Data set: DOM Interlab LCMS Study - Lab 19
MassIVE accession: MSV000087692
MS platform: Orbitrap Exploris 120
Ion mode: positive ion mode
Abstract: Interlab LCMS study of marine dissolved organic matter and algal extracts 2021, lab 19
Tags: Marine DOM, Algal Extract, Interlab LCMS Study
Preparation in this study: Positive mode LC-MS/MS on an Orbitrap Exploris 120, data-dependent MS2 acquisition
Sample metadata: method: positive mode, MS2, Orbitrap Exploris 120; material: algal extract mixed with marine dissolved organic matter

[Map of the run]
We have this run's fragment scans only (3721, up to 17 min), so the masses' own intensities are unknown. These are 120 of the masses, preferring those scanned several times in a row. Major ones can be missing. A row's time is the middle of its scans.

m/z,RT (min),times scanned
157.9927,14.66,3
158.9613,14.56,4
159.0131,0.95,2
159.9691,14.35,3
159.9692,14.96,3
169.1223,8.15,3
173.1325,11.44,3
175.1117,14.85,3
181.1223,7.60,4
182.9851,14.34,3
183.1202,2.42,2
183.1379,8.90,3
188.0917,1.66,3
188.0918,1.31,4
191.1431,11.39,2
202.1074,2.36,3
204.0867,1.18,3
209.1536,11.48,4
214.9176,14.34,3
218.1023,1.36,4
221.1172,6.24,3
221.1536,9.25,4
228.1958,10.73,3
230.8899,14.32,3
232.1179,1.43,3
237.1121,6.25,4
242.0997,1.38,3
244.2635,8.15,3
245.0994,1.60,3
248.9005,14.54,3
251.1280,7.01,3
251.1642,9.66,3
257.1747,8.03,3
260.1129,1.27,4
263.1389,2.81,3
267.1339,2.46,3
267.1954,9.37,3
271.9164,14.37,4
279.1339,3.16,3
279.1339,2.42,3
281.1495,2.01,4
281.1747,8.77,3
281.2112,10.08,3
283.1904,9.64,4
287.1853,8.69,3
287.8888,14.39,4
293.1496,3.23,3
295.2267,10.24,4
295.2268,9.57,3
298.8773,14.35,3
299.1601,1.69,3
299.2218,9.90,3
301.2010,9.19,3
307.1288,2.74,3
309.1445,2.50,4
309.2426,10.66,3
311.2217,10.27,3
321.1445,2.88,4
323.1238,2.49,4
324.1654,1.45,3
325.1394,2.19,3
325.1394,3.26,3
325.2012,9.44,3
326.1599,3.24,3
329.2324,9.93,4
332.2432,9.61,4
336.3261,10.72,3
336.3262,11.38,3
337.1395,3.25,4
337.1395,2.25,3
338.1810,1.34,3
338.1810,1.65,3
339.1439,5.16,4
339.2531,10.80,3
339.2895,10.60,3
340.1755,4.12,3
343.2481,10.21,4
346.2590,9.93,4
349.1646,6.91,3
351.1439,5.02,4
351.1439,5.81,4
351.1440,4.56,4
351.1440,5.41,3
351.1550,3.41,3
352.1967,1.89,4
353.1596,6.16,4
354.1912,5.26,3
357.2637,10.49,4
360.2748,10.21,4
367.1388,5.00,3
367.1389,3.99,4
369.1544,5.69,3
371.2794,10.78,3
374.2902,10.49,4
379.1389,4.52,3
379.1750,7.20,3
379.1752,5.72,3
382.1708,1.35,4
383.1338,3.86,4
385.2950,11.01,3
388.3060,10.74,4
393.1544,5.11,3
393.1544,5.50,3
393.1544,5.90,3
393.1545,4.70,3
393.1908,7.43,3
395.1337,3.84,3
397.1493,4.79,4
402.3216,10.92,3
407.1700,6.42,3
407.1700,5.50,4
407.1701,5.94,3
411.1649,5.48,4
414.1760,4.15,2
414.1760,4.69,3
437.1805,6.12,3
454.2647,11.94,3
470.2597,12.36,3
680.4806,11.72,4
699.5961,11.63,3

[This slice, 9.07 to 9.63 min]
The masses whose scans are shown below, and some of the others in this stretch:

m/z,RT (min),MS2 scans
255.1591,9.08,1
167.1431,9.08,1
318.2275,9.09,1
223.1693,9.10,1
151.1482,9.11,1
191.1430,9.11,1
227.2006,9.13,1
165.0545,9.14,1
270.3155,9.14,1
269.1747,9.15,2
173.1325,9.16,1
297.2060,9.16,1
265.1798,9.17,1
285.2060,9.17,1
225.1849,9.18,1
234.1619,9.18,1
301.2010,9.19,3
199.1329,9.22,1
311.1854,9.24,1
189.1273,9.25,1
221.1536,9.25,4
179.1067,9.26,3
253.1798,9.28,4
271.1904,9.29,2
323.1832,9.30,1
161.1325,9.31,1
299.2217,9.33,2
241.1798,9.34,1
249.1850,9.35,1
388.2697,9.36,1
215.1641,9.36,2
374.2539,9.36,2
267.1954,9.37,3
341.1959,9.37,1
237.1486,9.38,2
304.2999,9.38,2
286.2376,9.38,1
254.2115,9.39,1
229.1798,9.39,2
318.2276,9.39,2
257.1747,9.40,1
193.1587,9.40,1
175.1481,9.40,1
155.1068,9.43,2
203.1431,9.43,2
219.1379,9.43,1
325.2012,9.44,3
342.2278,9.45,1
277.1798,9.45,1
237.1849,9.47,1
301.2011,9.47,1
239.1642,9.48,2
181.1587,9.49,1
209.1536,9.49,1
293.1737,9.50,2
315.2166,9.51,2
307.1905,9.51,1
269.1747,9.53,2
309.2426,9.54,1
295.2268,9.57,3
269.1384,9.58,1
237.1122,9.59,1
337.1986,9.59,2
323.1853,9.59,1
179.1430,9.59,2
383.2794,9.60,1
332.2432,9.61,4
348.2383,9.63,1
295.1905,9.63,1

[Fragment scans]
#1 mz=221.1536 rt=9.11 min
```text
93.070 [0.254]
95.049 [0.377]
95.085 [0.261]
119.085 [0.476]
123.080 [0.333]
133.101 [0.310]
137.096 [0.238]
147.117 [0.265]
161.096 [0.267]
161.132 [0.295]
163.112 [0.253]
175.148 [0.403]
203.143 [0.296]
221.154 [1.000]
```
Ion formula C14H21O2+; adduct and structure open.
Peaks:
  m/z 93.070 C7H9+ (loss of C7H12O2)
  m/z 95.049 C6H7O+ (loss of C8H14O)
  m/z 95.085 C7H11+ (loss of C7H10O2)
  m/z 119.085 C9H11+ (loss of C5H10O2)
  m/z 133.101 C10H13+ (loss of C4H8O2)
  m/z 137.096 C9H13O+ (loss of C5H8O)
  m/z 147.117 C11H15+ (loss of C3H6O2)
  m/z 161.096 C11H13O+ (loss of C3H8O)
  m/z 161.132 C12H17+ (loss of C2H4O2)
  m/z 163.112 C11H15O+ (loss of C3H6O)
  m/z 175.148 C13H19+ (loss of CH2O2)
  m/z 203.143 C14H19O+ (loss of H2O)
  m/z 221.154 precursor

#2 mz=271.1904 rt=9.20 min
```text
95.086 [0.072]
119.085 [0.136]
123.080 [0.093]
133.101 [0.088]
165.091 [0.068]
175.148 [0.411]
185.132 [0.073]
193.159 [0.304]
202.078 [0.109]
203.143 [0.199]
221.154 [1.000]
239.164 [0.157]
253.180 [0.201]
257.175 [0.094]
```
Tentatively the lipid FA 14:2;O2 methyl ester (C15H26O4, [M+H]+).
Peaks:
  m/z 95.086 C7H11+ (loss of C8H16O4)
  m/z 119.085 C9H11+
  m/z 133.101 C10H13+
  m/z 175.148 C13H19+
  m/z 185.132 C14H17+
  m/z 193.159 C13H21O+ (loss of C2H6O3)
  m/z 203.143 C14H19O+
  m/z 221.154 C14H21O2+
  m/z 239.164 C14H23O3+ (loss of CH4O)
  m/z 253.180 C15H25O3+ (loss of H2O)
  m/z 257.175 C14H25O4+ (loss of CH2)

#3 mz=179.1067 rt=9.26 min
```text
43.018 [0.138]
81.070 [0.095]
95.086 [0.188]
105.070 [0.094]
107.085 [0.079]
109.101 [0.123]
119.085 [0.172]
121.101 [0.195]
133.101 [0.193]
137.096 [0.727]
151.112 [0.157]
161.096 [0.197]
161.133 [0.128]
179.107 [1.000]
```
Ion formula C11H15O2+; adduct and structure open. Likely class: Organooxygen compounds.
Peaks:
  m/z 43.018 C2H3O+ (loss of C9H12O)
  m/z 81.070 C6H9+ (loss of C5H6O2)
  m/z 95.086 C7H11+ (loss of C4H4O2)
  m/z 105.070 C8H9+ (loss of C3H6O2)
  m/z 107.085 C8H11+ (loss of C3H4O2)
  m/z 109.101 C8H13+ (loss of C3H2O2)
  m/z 119.085 C9H11+ (loss of C2H4O2)
  m/z 133.101 C10H13+ (loss of CH2O2)
  m/z 137.096 C9H13O+ (loss of C2H2O)
  m/z 151.112 C10H15O+ (loss of CO)
  m/z 161.096 C11H13O+ (loss of H2O)
  m/z 179.107 precursor

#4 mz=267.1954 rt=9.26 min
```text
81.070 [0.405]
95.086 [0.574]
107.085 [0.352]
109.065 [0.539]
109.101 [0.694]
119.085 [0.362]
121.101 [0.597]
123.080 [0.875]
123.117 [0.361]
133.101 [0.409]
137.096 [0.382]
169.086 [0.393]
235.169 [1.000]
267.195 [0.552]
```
Ion formula C16H27O3+; adduct and structure open.
Peaks:
  m/z 81.070 C6H9+ (loss of C10H18O3)
  m/z 95.086 C7H11+ (loss of C9H16O3)
  m/z 107.085 C8H11+ (loss of C8H16O3)
  m/z 109.065 C7H9O+ (loss of C9H18O2)
  m/z 109.101 C8H13+ (loss of C8H14O3)
  m/z 119.085 C9H11+ (loss of C7H16O3)
  m/z 123.117 C9H15+ (loss of C7H12O3)
  m/z 133.101 C10H13+ (loss of C6H14O3)
  m/z 137.096 C9H13O+ (loss of C7H14O2)
  m/z 169.086 C9H13O3+ (loss of C7H14)
  m/z 235.169 C15H23O2+ (loss of CH4O)
  m/z 267.195 precursor

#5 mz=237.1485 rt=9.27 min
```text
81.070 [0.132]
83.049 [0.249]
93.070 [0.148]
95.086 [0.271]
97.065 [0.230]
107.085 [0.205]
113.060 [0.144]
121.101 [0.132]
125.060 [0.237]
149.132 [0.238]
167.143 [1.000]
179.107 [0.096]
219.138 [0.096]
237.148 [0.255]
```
Ion formula C14H21O3+; adduct and structure open. Possibly formed in the source.
Peaks:
  m/z 81.070 C6H9+ (loss of C8H12O3)
  m/z 83.049 C5H7O+ (loss of C9H14O2)
  m/z 93.070 C7H9+ (loss of C7H12O3)
  m/z 95.086 C7H11+ (loss of C7H10O3)
  m/z 97.065 C6H9O+ (loss of C8H12O2)
  m/z 107.085 C8H11+ (loss of C6H10O3)
  m/z 113.060 C6H9O2+ (loss of C8H12O)
  m/z 125.060 C7H9O2+ (loss of C7H12O)
  m/z 149.132 C11H17+ (loss of C3H4O3)
  m/z 167.143 C11H19O+ (loss of C3H2O2)
  m/z 179.107 C11H15O2+ (loss of C3H6O)
  m/z 219.138 C14H19O2+ (loss of H2O)
  m/z 237.148 precursor

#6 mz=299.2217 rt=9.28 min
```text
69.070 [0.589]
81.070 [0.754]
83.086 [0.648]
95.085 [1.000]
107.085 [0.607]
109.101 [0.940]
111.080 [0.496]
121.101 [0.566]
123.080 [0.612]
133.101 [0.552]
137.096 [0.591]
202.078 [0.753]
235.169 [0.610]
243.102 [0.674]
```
Ion C17H31O4+, likely [M+H]+ of C17H30O4; structure open.
Peaks:
  m/z 69.070 C5H9+
  m/z 81.070 C6H9+
  m/z 83.086 C6H11+
  m/z 95.085 C7H11+
  m/z 107.085 C8H11+ (loss of C9H20O4)
  m/z 109.101 C8H13+ (loss of C9H18O4)
  m/z 111.080 C7H11O+ (loss of C10H20O3)
  m/z 133.101 C10H13+
  m/z 137.096 C9H13O+ (loss of C8H18O3)
  m/z 235.169 C15H23O2+

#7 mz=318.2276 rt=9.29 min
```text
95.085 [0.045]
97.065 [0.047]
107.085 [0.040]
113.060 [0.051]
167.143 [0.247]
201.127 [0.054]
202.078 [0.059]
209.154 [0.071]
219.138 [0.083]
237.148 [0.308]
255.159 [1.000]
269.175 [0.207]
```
Ion C16H32NO5+, likely [M+NH4]+ of C16H28O5; structure open.
Chance of each structure for C16H28O5 [M+NH4]+:
  dimethyl 3-oxotetradecanedioate, COC(=O)CCCCCCCCCCC(=O)CC(=O)OC: 0.33
  something else: 0.67
Peaks:
  m/z 95.085 C7H11+
  m/z 97.065 C6H9O+
  m/z 107.085 C8H11+
  m/z 113.060 C6H9O2+
  m/z 167.143 C11H19O+ (loss of C5H13NO4)
  m/z 201.127 C14H17O+
  m/z 209.154 C13H21O2+
  m/z 219.138 C14H19O2+
  m/z 237.148 C14H21O3+
  m/z 255.159 C14H23O4+
  m/z 269.175 C15H25O4+

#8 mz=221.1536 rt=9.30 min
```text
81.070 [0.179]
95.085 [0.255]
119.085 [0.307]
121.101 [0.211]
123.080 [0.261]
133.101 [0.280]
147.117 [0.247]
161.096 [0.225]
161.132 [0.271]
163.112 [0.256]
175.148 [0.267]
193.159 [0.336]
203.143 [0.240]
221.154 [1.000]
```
Ion formula C14H21O2+; adduct and structure open.
Peaks:
  m/z 81.070 C6H9+ (loss of C8H12O2)
  m/z 95.085 C7H11+ (loss of C7H10O2)
  m/z 119.085 C9H11+ (loss of C5H10O2)
  m/z 133.101 C10H13+ (loss of C4H8O2)
  m/z 147.117 C11H15+ (loss of C3H6O2)
  m/z 161.096 C11H13O+ (loss of C3H8O)
  m/z 161.132 C12H17+ (loss of C2H4O2)
  m/z 163.112 C11H15O+ (loss of C3H6O)
  m/z 175.148 C13H19+ (loss of CH2O2)
  m/z 193.159 C13H21O+ (loss of CO)
  m/z 203.143 C14H19O+ (loss of H2O)
  m/z 221.154 precursor

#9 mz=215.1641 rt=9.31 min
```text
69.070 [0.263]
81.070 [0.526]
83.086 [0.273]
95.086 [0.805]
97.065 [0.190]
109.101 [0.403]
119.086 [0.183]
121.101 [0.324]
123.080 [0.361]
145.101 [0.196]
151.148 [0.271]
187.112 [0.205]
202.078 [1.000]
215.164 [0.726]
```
Ion C12H23O3+, likely [M+H]+ of C12H22O3; structure open.
Peaks:
  m/z 69.070 C5H9+ (loss of C7H14O3)
  m/z 81.070 C6H9+ (loss of C6H14O3)
  m/z 83.086 C6H11+ (loss of C6H12O3)
  m/z 95.086 C7H11+ (loss of C5H12O3)
  m/z 97.065 C6H9O+ (loss of C6H14O2)
  m/z 109.101 C8H13+ (loss of C4H10O3)
  m/z 119.086 C9H11+
  m/z 145.101 C11H13+
  m/z 151.148 C11H19+ (loss of CH2O2 + H2O)
  m/z 215.164 precursor

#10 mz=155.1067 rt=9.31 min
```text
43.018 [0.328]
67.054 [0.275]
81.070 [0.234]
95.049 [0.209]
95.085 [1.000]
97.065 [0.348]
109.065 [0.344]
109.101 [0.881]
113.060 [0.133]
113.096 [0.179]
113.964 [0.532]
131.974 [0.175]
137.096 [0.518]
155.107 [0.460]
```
Ion C9H15O2+, likely [M+H]+ of C9H14O2; structure open.
Peaks:
  m/z 43.018 C2H3O+ (loss of C7H12O)
  m/z 67.054 C5H7+ (loss of C4H8O2)
  m/z 81.070 C6H9+ (loss of C3H6O2)
  m/z 95.049 C6H7O+ (loss of C3H8O)
  m/z 95.085 C7H11+ (loss of C2H4O2)
  m/z 97.065 C6H9O+ (loss of C3H6O)
  m/z 109.065 C7H9O+ (loss of C2H6O)
  m/z 109.101 C8H13+ (loss of CH2O2)
  m/z 113.060 C6H9O2+ (loss of C3H6)
  m/z 113.096 C7H13O+ (loss of C2H2O)
  m/z 137.096 C9H13O+ (loss of H2O)
  m/z 155.107 precursor

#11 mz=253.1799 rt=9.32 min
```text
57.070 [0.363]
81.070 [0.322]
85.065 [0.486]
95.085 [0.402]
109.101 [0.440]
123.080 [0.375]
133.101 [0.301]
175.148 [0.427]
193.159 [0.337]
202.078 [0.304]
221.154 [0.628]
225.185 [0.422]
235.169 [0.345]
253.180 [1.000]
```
Ion formula C15H25O3+; adduct and structure open.
Peaks:
  m/z 57.070 C4H9+ (loss of C11H16O3)
  m/z 81.070 C6H9+ (loss of C9H16O3)
  m/z 85.065 C5H9O+ (loss of C10H16O2)
  m/z 95.085 C7H11+ (loss of C8H14O3)
  m/z 109.101 C8H13+ (loss of C7H12O3)
  m/z 133.101 C10H13+ (loss of C5H12O3)
  m/z 175.148 C13H19+ (loss of C2H6O3)
  m/z 193.159 C13H21O+ (loss of C2H4O2)
  m/z 221.154 C14H21O2+ (loss of CH4O)
  m/z 225.185 C14H25O2+ (loss of CO)
  m/z 235.169 C15H23O2+ (loss of H2O)
  m/z 253.180 precursor

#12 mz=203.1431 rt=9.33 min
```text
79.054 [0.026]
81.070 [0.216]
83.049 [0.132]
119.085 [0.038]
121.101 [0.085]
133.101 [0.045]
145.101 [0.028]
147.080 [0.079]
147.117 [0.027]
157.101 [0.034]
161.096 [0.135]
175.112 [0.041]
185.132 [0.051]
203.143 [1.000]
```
Ion formula C14H19O+; adduct and structure open.
Peaks:
  m/z 79.054 C6H7+ (loss of C8H12O)
  m/z 81.070 C6H9+ (loss of C8H10O)
  m/z 83.049 C5H7O+ (loss of C9H12)
  m/z 119.085 C9H11+ (loss of C5H8O)
  m/z 133.101 C10H13+ (loss of C4H6O)
  m/z 145.101 C11H13+ (loss of C3H6O)
  m/z 147.080 C10H11O+ (loss of C4H8)
  m/z 147.117 C11H15+ (loss of C3H4O)
  m/z 157.101 C12H13+ (loss of C2H6O)
  m/z 161.096 C11H13O+ (loss of C3H6)
  m/z 175.112 C12H15O+ (loss of C2H4)
  m/z 185.132 C14H17+ (loss of H2O)
  m/z 203.143 precursor

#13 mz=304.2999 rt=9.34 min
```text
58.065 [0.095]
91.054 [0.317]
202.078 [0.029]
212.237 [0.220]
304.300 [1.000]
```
Benzododecinium, CCCCCCCCCCCC[N+](C)(C)Cc1ccccc1 or a close isomer (C21H38N, [M]+). Likely class: Benzene and substituted derivatives.
Peaks:
  m/z 58.065 C3H8N+
  m/z 91.054 C7H7+
  m/z 212.237 C14H30N+ (loss of C7H8)
  m/z 304.300 precursor

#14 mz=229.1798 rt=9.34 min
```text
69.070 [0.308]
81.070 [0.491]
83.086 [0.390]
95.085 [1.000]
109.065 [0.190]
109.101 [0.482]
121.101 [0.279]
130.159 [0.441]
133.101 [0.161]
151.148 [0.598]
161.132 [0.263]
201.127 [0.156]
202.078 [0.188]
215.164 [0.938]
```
Ion C13H25O3+, likely [M+H]+ of C13H24O3; structure open.
Peaks:
  m/z 69.070 C5H9+ (loss of C8H16O3)
  m/z 81.070 C6H9+ (loss of C7H16O3)
  m/z 83.086 C6H11+ (loss of C7H14O3)
  m/z 95.085 C7H11+ (loss of C6H14O3)
  m/z 109.065 C7H9O+
  m/z 109.101 C8H13+ (loss of C5H12O3)
  m/z 133.101 C10H13+
  m/z 151.148 C11H19+ (loss of C2H6O3)
  m/z 161.132 C12H17+
  m/z 215.164 C12H23O3+ (loss of CH2)

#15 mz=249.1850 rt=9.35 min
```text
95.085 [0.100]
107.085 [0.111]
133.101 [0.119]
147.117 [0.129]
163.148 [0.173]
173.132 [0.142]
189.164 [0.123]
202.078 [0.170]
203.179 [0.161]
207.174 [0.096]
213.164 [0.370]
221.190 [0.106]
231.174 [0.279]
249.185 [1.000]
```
Ion formula C16H25O2+; adduct and structure open.
Peaks:
  m/z 95.085 C7H11+ (loss of C9H14O2)
  m/z 107.085 C8H11+ (loss of C8H14O2)
  m/z 133.101 C10H13+ (loss of C6H12O2)
  m/z 147.117 C11H15+ (loss of C5H10O2)
  m/z 163.148 C12H19+ (loss of C4H6O2)
  m/z 173.132 C13H17+ (loss of C3H8O2)
  m/z 189.164 C14H21+ (loss of C2H4O2)
  m/z 203.179 C15H23+ (loss of CH2O2)
  m/z 207.174 C14H23O+ (loss of C2H2O)
  m/z 213.164 C16H21+ (loss of 2 H2O)
  m/z 221.190 C15H25O+ (loss of CO)
  m/z 231.174 C16H23O+ (loss of H2O)
  m/z 249.185 precursor

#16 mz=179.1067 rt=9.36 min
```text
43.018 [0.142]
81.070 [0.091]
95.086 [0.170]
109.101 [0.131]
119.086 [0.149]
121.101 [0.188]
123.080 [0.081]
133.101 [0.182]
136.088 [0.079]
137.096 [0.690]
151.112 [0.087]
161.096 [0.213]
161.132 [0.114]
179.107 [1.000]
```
Ion formula C11H15O2+; adduct and structure open.
Peaks:
  m/z 43.018 C2H3O+ (loss of C9H12O)
  m/z 81.070 C6H9+ (loss of C5H6O2)
  m/z 95.086 C7H11+ (loss of C4H4O2)
  m/z 109.101 C8H13+ (loss of C3H2O2)
  m/z 119.086 C9H11+ (loss of C2H4O2)
  m/z 133.101 C10H13+ (loss of CH2O2)
  m/z 136.088 C9H12O+•
  m/z 137.096 C9H13O+ (loss of C2H2O)
  m/z 151.112 C10H15O+ (loss of CO)
  m/z 161.096 C11H13O+ (loss of H2O)
  m/z 179.107 precursor

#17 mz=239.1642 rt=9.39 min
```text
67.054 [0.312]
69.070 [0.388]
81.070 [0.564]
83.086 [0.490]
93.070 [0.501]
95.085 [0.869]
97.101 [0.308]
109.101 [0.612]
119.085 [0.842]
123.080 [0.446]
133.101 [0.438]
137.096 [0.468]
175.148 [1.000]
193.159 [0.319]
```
Ion formula C14H23O3+; adduct and structure open.
Peaks:
  m/z 67.054 C5H7+ (loss of C9H16O3)
  m/z 69.070 C5H9+ (loss of C9H14O3)
  m/z 81.070 C6H9+ (loss of C8H14O3)
  m/z 83.086 C6H11+ (loss of C8H12O3)
  m/z 93.070 C7H9+ (loss of C7H14O3)
  m/z 95.085 C7H11+ (loss of C7H12O3)
  m/z 97.101 C7H13+ (loss of C7H10O3)
  m/z 109.101 C8H13+ (loss of C6H10O3)
  m/z 119.085 C9H11+ (loss of C5H12O3)
  m/z 133.101 C10H13+ (loss of C4H10O3)
  m/z 137.096 C9H13O+ (loss of C5H10O2)
  m/z 175.148 C13H19+ (loss of CH2O2 + H2O)
  m/z 193.159 C13H21O+ (loss of CH2O2)

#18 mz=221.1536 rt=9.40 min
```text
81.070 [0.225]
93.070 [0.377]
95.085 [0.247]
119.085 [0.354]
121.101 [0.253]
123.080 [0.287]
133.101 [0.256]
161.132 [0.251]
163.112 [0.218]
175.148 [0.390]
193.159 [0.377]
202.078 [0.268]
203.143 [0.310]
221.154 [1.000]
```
Ion formula C14H21O2+; adduct and structure open.
Peaks:
  m/z 81.070 C6H9+ (loss of C8H12O2)
  m/z 93.070 C7H9+ (loss of C7H12O2)
  m/z 95.085 C7H11+ (loss of C7H10O2)
  m/z 119.085 C9H11+ (loss of C5H10O2)
  m/z 133.101 C10H13+ (loss of C4H8O2)
  m/z 161.132 C12H17+ (loss of C2H4O2)
  m/z 163.112 C11H15O+ (loss of C3H6O)
  m/z 175.148 C13H19+ (loss of CH2O2)
  m/z 193.159 C13H21O+ (loss of CO)
  m/z 203.143 C14H19O+ (loss of H2O)
  m/z 221.154 precursor

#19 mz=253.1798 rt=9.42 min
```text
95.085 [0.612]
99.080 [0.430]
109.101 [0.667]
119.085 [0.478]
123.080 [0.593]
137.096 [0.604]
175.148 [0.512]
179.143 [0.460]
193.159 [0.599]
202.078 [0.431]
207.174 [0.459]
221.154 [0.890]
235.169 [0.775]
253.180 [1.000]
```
Ion formula C15H25O3+; adduct and structure open.
Peaks:
  m/z 95.085 C7H11+ (loss of C8H14O3)
  m/z 99.080 C6H11O+ (loss of C9H14O2)
  m/z 109.101 C8H13+ (loss of C7H12O3)
  m/z 119.085 C9H11+ (loss of C6H14O3)
  m/z 137.096 C9H13O+ (loss of C6H12O2)
  m/z 175.148 C13H19+ (loss of C2H6O3)
  m/z 179.143 C12H19O+ (loss of C3H6O2)
  m/z 193.159 C13H21O+ (loss of C2H4O2)
  m/z 207.174 C14H23O+ (loss of CH2O2)
  m/z 221.154 C14H21O2+ (loss of CH4O)
  m/z 235.169 C15H23O2+ (loss of H2O)
  m/z 253.180 precursor

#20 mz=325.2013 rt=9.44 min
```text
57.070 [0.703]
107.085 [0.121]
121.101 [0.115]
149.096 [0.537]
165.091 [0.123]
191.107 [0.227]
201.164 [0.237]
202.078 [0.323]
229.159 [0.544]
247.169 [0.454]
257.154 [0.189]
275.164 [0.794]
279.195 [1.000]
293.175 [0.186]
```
Ion formula C18H29O5+; adduct and structure open.
Peaks:
  m/z 57.070 C4H9+
  m/z 107.085 C8H11+
  m/z 149.096 C10H13O+ (loss of C8H16O4)
  m/z 165.091 C10H13O2+ (loss of C8H16O3)
  m/z 191.107 C12H15O2+ (loss of C6H14O3)
  m/z 201.164 C15H21+ (loss of C3H8O5)
  m/z 229.159 C16H21O+
  m/z 247.169 C16H23O2+ (loss of C2H6O3)
  m/z 257.154 C17H21O2+
  m/z 275.164 C17H23O3+
  m/z 279.195 C17H27O3+ (loss of CH2O2)
  m/z 293.175 C17H25O4+ (loss of CH4O)

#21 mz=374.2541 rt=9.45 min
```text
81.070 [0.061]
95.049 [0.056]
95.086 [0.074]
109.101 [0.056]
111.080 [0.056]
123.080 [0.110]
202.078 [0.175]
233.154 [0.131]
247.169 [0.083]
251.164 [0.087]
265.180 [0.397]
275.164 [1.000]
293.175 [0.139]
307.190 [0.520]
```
Ion C19H36NO6+, likely [M+NH4]+ of C19H32O6; structure open.
Peaks:
  m/z 81.070 C6H9+
  m/z 95.049 C6H7O+
  m/z 95.086 C7H11+
  m/z 109.101 C8H13+
  m/z 111.080 C7H11O+
  m/z 247.169 C16H23O2+
  m/z 265.180 C16H25O3+
  m/z 275.164 C17H23O3+
  m/z 293.175 C17H25O4+
  m/z 307.190 C18H27O4+

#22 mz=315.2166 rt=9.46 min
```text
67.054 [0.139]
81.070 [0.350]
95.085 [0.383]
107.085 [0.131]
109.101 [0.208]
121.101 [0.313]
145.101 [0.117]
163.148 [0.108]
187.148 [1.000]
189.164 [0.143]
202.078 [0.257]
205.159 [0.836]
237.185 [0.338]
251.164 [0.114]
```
Ion C17H31O5+, likely [M+H]+ of C17H30O5; structure open.
Peaks:
  m/z 67.054 C5H7+
  m/z 81.070 C6H9+
  m/z 95.085 C7H11+
  m/z 107.085 C8H11+
  m/z 109.101 C8H13+
  m/z 145.101 C11H13+
  m/z 163.148 C12H19+ (loss of C5H12O5)
  m/z 187.148 C14H19+
  m/z 189.164 C14H21+
  m/z 205.159 C14H21O+
  m/z 237.185 C15H25O2+ (loss of C2H6O3)
  m/z 251.164 C15H23O3+

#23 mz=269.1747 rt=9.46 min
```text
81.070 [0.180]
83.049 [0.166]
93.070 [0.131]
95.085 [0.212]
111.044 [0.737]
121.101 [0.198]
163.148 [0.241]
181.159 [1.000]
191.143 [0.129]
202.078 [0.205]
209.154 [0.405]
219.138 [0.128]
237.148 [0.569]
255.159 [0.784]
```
Ion formula C15H25O4+; adduct and structure open.
Peaks:
  m/z 81.070 C6H9+ (loss of C9H16O4)
  m/z 83.049 C5H7O+ (loss of C10H18O3)
  m/z 93.070 C7H9+ (loss of C8H16O4)
  m/z 95.085 C7H11+ (loss of C8H14O4)
  m/z 111.044 C6H7O2+ (loss of C9H18O2)
  m/z 163.148 C12H19+ (loss of C3H6O4)
  m/z 181.159 C12H21O+ (loss of C3H4O3)
  m/z 191.143 C13H19O+ (loss of C2H6O3)
  m/z 209.154 C13H21O2+ (loss of C2H4O2)
  m/z 219.138 C14H19O2+
  m/z 237.148 C14H21O3+ (loss of CH4O)
  m/z 255.159 C14H23O4+ (loss of CH2)

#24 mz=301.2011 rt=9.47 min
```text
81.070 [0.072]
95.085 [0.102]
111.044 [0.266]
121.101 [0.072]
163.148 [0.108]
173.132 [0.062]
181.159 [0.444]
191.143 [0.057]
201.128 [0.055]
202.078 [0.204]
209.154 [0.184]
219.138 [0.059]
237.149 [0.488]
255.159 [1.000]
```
Ion C16H29O5+, likely [M+H]+ of C16H28O5; structure open.
Peaks:
  m/z 81.070 C6H9+
  m/z 95.085 C7H11+
  m/z 111.044 C6H7O2+ (loss of C10H22O3)
  m/z 163.148 C12H19+ (loss of C4H10O5)
  m/z 173.132 C13H17+
  m/z 181.159 C12H21O+ (loss of C4H8O4)
  m/z 191.143 C13H19O+
  m/z 201.128 C14H17O+
  m/z 209.154 C13H21O2+ (loss of C3H8O3)
  m/z 219.138 C14H19O2+
  m/z 237.149 C14H21O3+
  m/z 255.159 C14H23O4+ (loss of C2H6O)

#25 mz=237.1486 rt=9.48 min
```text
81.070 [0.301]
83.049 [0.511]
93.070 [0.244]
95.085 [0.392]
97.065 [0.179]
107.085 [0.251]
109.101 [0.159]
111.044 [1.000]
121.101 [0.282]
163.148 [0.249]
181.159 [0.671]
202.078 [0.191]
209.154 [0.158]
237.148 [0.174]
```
Ion formula C14H21O3+; adduct and structure open.
Peaks:
  m/z 81.070 C6H9+ (loss of C8H12O3)
  m/z 83.049 C5H7O+ (loss of C9H14O2)
  m/z 93.070 C7H9+ (loss of C7H12O3)
  m/z 95.085 C7H11+ (loss of C7H10O3)
  m/z 97.065 C6H9O+ (loss of C8H12O2)
  m/z 107.085 C8H11+ (loss of C6H10O3)
  m/z 109.101 C8H13+ (loss of C6H8O3)
  m/z 111.044 C6H7O2+ (loss of C8H14O)
  m/z 163.148 C12H19+ (loss of C2H2O3)
  m/z 181.159 C12H21O+ (loss of C2O2)
  m/z 209.154 C13H21O2+ (loss of CO)
  m/z 237.148 precursor

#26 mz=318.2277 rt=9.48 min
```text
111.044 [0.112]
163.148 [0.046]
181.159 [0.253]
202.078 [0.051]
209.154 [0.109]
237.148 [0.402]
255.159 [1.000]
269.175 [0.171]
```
Ion C16H32NO5+, likely [M+NH4]+ of C16H28O5; structure open.
Peaks:
  m/z 111.044 C6H7O2+
  m/z 163.148 C12H19+
  m/z 181.159 C12H21O+ (loss of C4H11NO4)
  m/z 209.154 C13H21O2+
  m/z 237.148 C14H21O3+
  m/z 255.159 C14H23O4+
  m/z 269.175 C15H25O4+

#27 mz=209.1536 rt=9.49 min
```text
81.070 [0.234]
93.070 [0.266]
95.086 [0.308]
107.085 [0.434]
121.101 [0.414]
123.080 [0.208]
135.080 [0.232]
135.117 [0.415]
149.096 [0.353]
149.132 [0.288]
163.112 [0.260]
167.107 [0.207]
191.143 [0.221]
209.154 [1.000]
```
Ion formula C13H21O2+; adduct and structure open.
Peaks:
  m/z 81.070 C6H9+ (loss of C7H12O2)
  m/z 93.070 C7H9+ (loss of C6H12O2)
  m/z 95.086 C7H11+ (loss of C6H10O2)
  m/z 107.085 C8H11+ (loss of C5H10O2)
  m/z 135.080 C9H11O+ (loss of C4H10O)
  m/z 135.117 C10H15+ (loss of C3H6O2)
  m/z 149.096 C10H13O+ (loss of C3H8O)
  m/z 149.132 C11H17+ (loss of C2H4O2)
  m/z 163.112 C11H15O+ (loss of C2H6O)
  m/z 167.107 C10H15O2+ (loss of C3H6)
  m/z 191.143 C13H19O+ (loss of H2O)
  m/z 209.154 precursor

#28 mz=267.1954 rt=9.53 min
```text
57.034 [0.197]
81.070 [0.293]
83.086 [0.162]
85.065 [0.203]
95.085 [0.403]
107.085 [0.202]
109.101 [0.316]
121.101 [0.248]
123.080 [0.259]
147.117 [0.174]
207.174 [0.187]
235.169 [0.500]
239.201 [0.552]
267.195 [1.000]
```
Ion formula C16H27O3+; adduct and structure open.
Peaks:
  m/z 57.034 C3H5O+
  m/z 81.070 C6H9+ (loss of C10H18O3)
  m/z 83.086 C6H11+ (loss of C10H16O3)
  m/z 85.065 C5H9O+ (loss of C11H18O2)
  m/z 95.085 C7H11+ (loss of C9H16O3)
  m/z 107.085 C8H11+ (loss of C8H16O3)
  m/z 109.101 C8H13+ (loss of C8H14O3)
  m/z 147.117 C11H15+ (loss of C5H12O3)
  m/z 207.174 C14H23O+ (loss of C2H4O2)
  m/z 235.169 C15H23O2+ (loss of CH4O)
  m/z 239.201 C15H27O2+ (loss of CO)
  m/z 267.195 precursor

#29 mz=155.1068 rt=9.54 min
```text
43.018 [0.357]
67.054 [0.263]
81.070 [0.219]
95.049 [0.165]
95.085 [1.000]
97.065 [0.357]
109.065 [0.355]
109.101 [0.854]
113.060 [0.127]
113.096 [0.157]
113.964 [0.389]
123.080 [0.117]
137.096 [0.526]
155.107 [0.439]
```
Ion formula C9H15O2+; adduct and structure open.
Peaks:
  m/z 43.018 C2H3O+ (loss of C7H12O)
  m/z 67.054 C5H7+ (loss of C4H8O2)
  m/z 81.070 C6H9+ (loss of C3H6O2)
  m/z 95.049 C6H7O+ (loss of C3H8O)
  m/z 95.085 C7H11+ (loss of C2H4O2)
  m/z 97.065 C6H9O+ (loss of C3H6O)
  m/z 109.065 C7H9O+ (loss of C2H6O)
  m/z 109.101 C8H13+ (loss of CH2O2)
  m/z 113.060 C6H9O2+ (loss of C3H6)
  m/z 113.096 C7H13O+ (loss of C2H2O)
  m/z 137.096 C9H13O+ (loss of H2O)
  m/z 155.107 precursor

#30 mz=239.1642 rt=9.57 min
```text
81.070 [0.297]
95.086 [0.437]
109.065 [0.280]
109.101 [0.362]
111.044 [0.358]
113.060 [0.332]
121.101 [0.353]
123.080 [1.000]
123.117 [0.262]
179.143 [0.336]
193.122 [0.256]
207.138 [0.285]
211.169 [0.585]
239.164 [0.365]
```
Ion formula C14H23O3+; adduct and structure open.
Peaks:
  m/z 81.070 C6H9+ (loss of C8H14O3)
  m/z 95.086 C7H11+ (loss of C7H12O3)
  m/z 109.065 C7H9O+ (loss of C7H14O2)
  m/z 109.101 C8H13+ (loss of C6H10O3)
  m/z 111.044 C6H7O2+ (loss of C8H16O)
  m/z 113.060 C6H9O2+ (loss of C8H14O)
  m/z 123.117 C9H15+ (loss of C5H8O3)
  m/z 179.143 C12H19O+ (loss of C2H4O2)
  m/z 193.122 C12H17O2+ (loss of C2H6O)
  m/z 207.138 C13H19O2+ (loss of CH4O)
  m/z 211.169 C13H23O2+ (loss of CO)
  m/z 239.164 precursor

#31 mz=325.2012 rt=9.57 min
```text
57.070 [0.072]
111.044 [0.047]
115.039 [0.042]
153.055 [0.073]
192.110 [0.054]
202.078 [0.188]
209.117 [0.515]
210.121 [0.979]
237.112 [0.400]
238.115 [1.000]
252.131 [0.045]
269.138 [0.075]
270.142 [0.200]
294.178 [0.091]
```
Best ion formula, uncertain: C18H29O5+. A better scan would help confirm this. Much of the strong signal is not assigned to this ion.

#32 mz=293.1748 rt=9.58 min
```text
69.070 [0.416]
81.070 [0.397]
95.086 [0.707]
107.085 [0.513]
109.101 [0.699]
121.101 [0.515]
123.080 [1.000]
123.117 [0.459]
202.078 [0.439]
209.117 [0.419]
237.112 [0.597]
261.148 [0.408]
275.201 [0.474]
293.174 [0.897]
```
Ion formula C17H25O4+; adduct and structure open.
Peaks:
  m/z 69.070 C5H9+
  m/z 81.070 C6H9+
  m/z 95.086 C7H11+ (loss of C10H14O4)
  m/z 107.085 C8H11+ (loss of C9H14O4)
  m/z 109.101 C8H13+ (loss of C9H12O4)
  m/z 123.117 C9H15+ (loss of C8H10O4)
  m/z 209.117 C12H17O3+ (loss of C5H8O)
  m/z 237.112 C13H17O4+ (loss of C4H8)
  m/z 261.148 C16H21O3+ (loss of CH4O)
  m/z 293.174 precursor

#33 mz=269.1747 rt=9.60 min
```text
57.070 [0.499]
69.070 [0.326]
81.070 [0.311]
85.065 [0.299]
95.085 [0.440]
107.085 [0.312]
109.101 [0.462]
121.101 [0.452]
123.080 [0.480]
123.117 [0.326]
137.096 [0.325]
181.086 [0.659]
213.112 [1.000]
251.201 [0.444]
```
Ion C15H25O4+, likely [M+H]+ of C15H24O4; structure open.
Peaks:
  m/z 57.070 C4H9+
  m/z 69.070 C5H9+
  m/z 81.070 C6H9+ (loss of C9H16O4)
  m/z 85.065 C5H9O+ (loss of C10H16O3)
  m/z 95.085 C7H11+ (loss of C8H14O4)
  m/z 107.085 C8H11+ (loss of C7H14O4)
  m/z 109.101 C8H13+ (loss of C7H12O4)
  m/z 123.117 C9H15+ (loss of C6H10O4)
  m/z 137.096 C9H13O+ (loss of C6H12O3)
  m/z 181.086 C10H13O3+ (loss of C5H12O)
  m/z 213.112 C11H17O4+ (loss of C4H8)

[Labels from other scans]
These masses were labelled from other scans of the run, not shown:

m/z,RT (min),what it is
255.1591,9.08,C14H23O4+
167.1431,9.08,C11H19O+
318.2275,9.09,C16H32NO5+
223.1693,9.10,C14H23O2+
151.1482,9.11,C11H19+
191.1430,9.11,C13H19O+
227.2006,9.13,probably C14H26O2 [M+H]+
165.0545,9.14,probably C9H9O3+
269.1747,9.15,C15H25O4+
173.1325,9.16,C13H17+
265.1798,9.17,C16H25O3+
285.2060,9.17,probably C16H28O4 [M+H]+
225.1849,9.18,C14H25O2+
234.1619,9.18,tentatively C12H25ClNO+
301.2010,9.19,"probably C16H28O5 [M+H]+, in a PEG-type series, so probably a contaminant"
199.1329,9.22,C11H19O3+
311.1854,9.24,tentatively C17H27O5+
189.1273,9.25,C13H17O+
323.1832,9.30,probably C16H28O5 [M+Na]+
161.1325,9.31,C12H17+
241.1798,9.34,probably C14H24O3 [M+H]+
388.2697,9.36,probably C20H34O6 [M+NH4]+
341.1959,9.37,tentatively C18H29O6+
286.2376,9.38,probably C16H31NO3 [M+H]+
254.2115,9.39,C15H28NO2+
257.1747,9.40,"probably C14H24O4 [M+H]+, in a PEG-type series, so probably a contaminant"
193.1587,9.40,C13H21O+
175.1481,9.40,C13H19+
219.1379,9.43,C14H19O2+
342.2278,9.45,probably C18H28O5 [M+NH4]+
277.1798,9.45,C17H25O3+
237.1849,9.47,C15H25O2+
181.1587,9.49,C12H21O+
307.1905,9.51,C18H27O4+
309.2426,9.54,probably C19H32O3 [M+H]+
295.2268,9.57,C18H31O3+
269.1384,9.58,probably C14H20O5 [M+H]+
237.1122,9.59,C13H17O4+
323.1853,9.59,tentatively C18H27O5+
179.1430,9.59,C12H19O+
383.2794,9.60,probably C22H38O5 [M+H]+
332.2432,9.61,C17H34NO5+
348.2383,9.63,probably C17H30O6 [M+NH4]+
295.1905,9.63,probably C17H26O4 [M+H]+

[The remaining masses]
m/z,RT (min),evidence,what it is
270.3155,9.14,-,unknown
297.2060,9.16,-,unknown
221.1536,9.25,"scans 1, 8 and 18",C14H21O2+
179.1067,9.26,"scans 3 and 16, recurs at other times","C11H15O2+ (perhaps background, or a peak's tail)"
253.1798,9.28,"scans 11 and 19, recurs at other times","C15H25O3+ (perhaps background, or a peak's tail)"
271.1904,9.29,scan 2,"tentatively FA 14:2;O2 methyl ester, C15H26O4 [M+H]+"
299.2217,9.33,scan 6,probably C17H30O4 [M+H]+
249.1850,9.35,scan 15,C16H25O2+
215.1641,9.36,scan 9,probably C12H22O3 [M+H]+
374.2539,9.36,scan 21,probably C19H32O6 [M+NH4]+
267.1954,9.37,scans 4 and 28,C16H27O3+
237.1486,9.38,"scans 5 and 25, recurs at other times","C14H21O3+ (perhaps background, or a peak's tail)"
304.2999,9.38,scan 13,"Benzododecinium or an isomer, C21H38N [M]+, usually a lab contaminant"
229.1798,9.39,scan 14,probably C13H24O3 [M+H]+
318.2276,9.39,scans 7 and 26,probably C16H28O5 [M+NH4]+
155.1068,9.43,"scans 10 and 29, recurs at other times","probably C9H14O2 [M+H]+ (perhaps background, or a peak's tail)"
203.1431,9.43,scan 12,C14H19O+
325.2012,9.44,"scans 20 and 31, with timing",probably [M+H]+ of the molecule that gives 342.2278 (C18H28O5)
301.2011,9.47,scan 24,"probably C16H28O5 [M+H]+, in a PEG-type series, so probably a contaminant"
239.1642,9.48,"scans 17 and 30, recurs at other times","C14H23O3+ (perhaps background, or a peak's tail)"
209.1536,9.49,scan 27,C13H21O2+
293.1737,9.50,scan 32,C17H25O4+
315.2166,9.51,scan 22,probably C17H30O5 [M+H]+
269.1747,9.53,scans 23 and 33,probably C15H24O4 [M+H]+
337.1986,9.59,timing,probably [M+Na]+ of the molecule that gives 315.2166 (C17H30O5)

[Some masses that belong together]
- At 9.45 min, 2 masses probably come from one molecule, C18H28O5: 342.2278 [M+NH4]+ and 325.2012 [M+H]+.
- At 9.51 min, 2 masses probably come from one molecule, C17H30O5: 315.2166 [M+H]+ and 337.1986 [M+Na]+.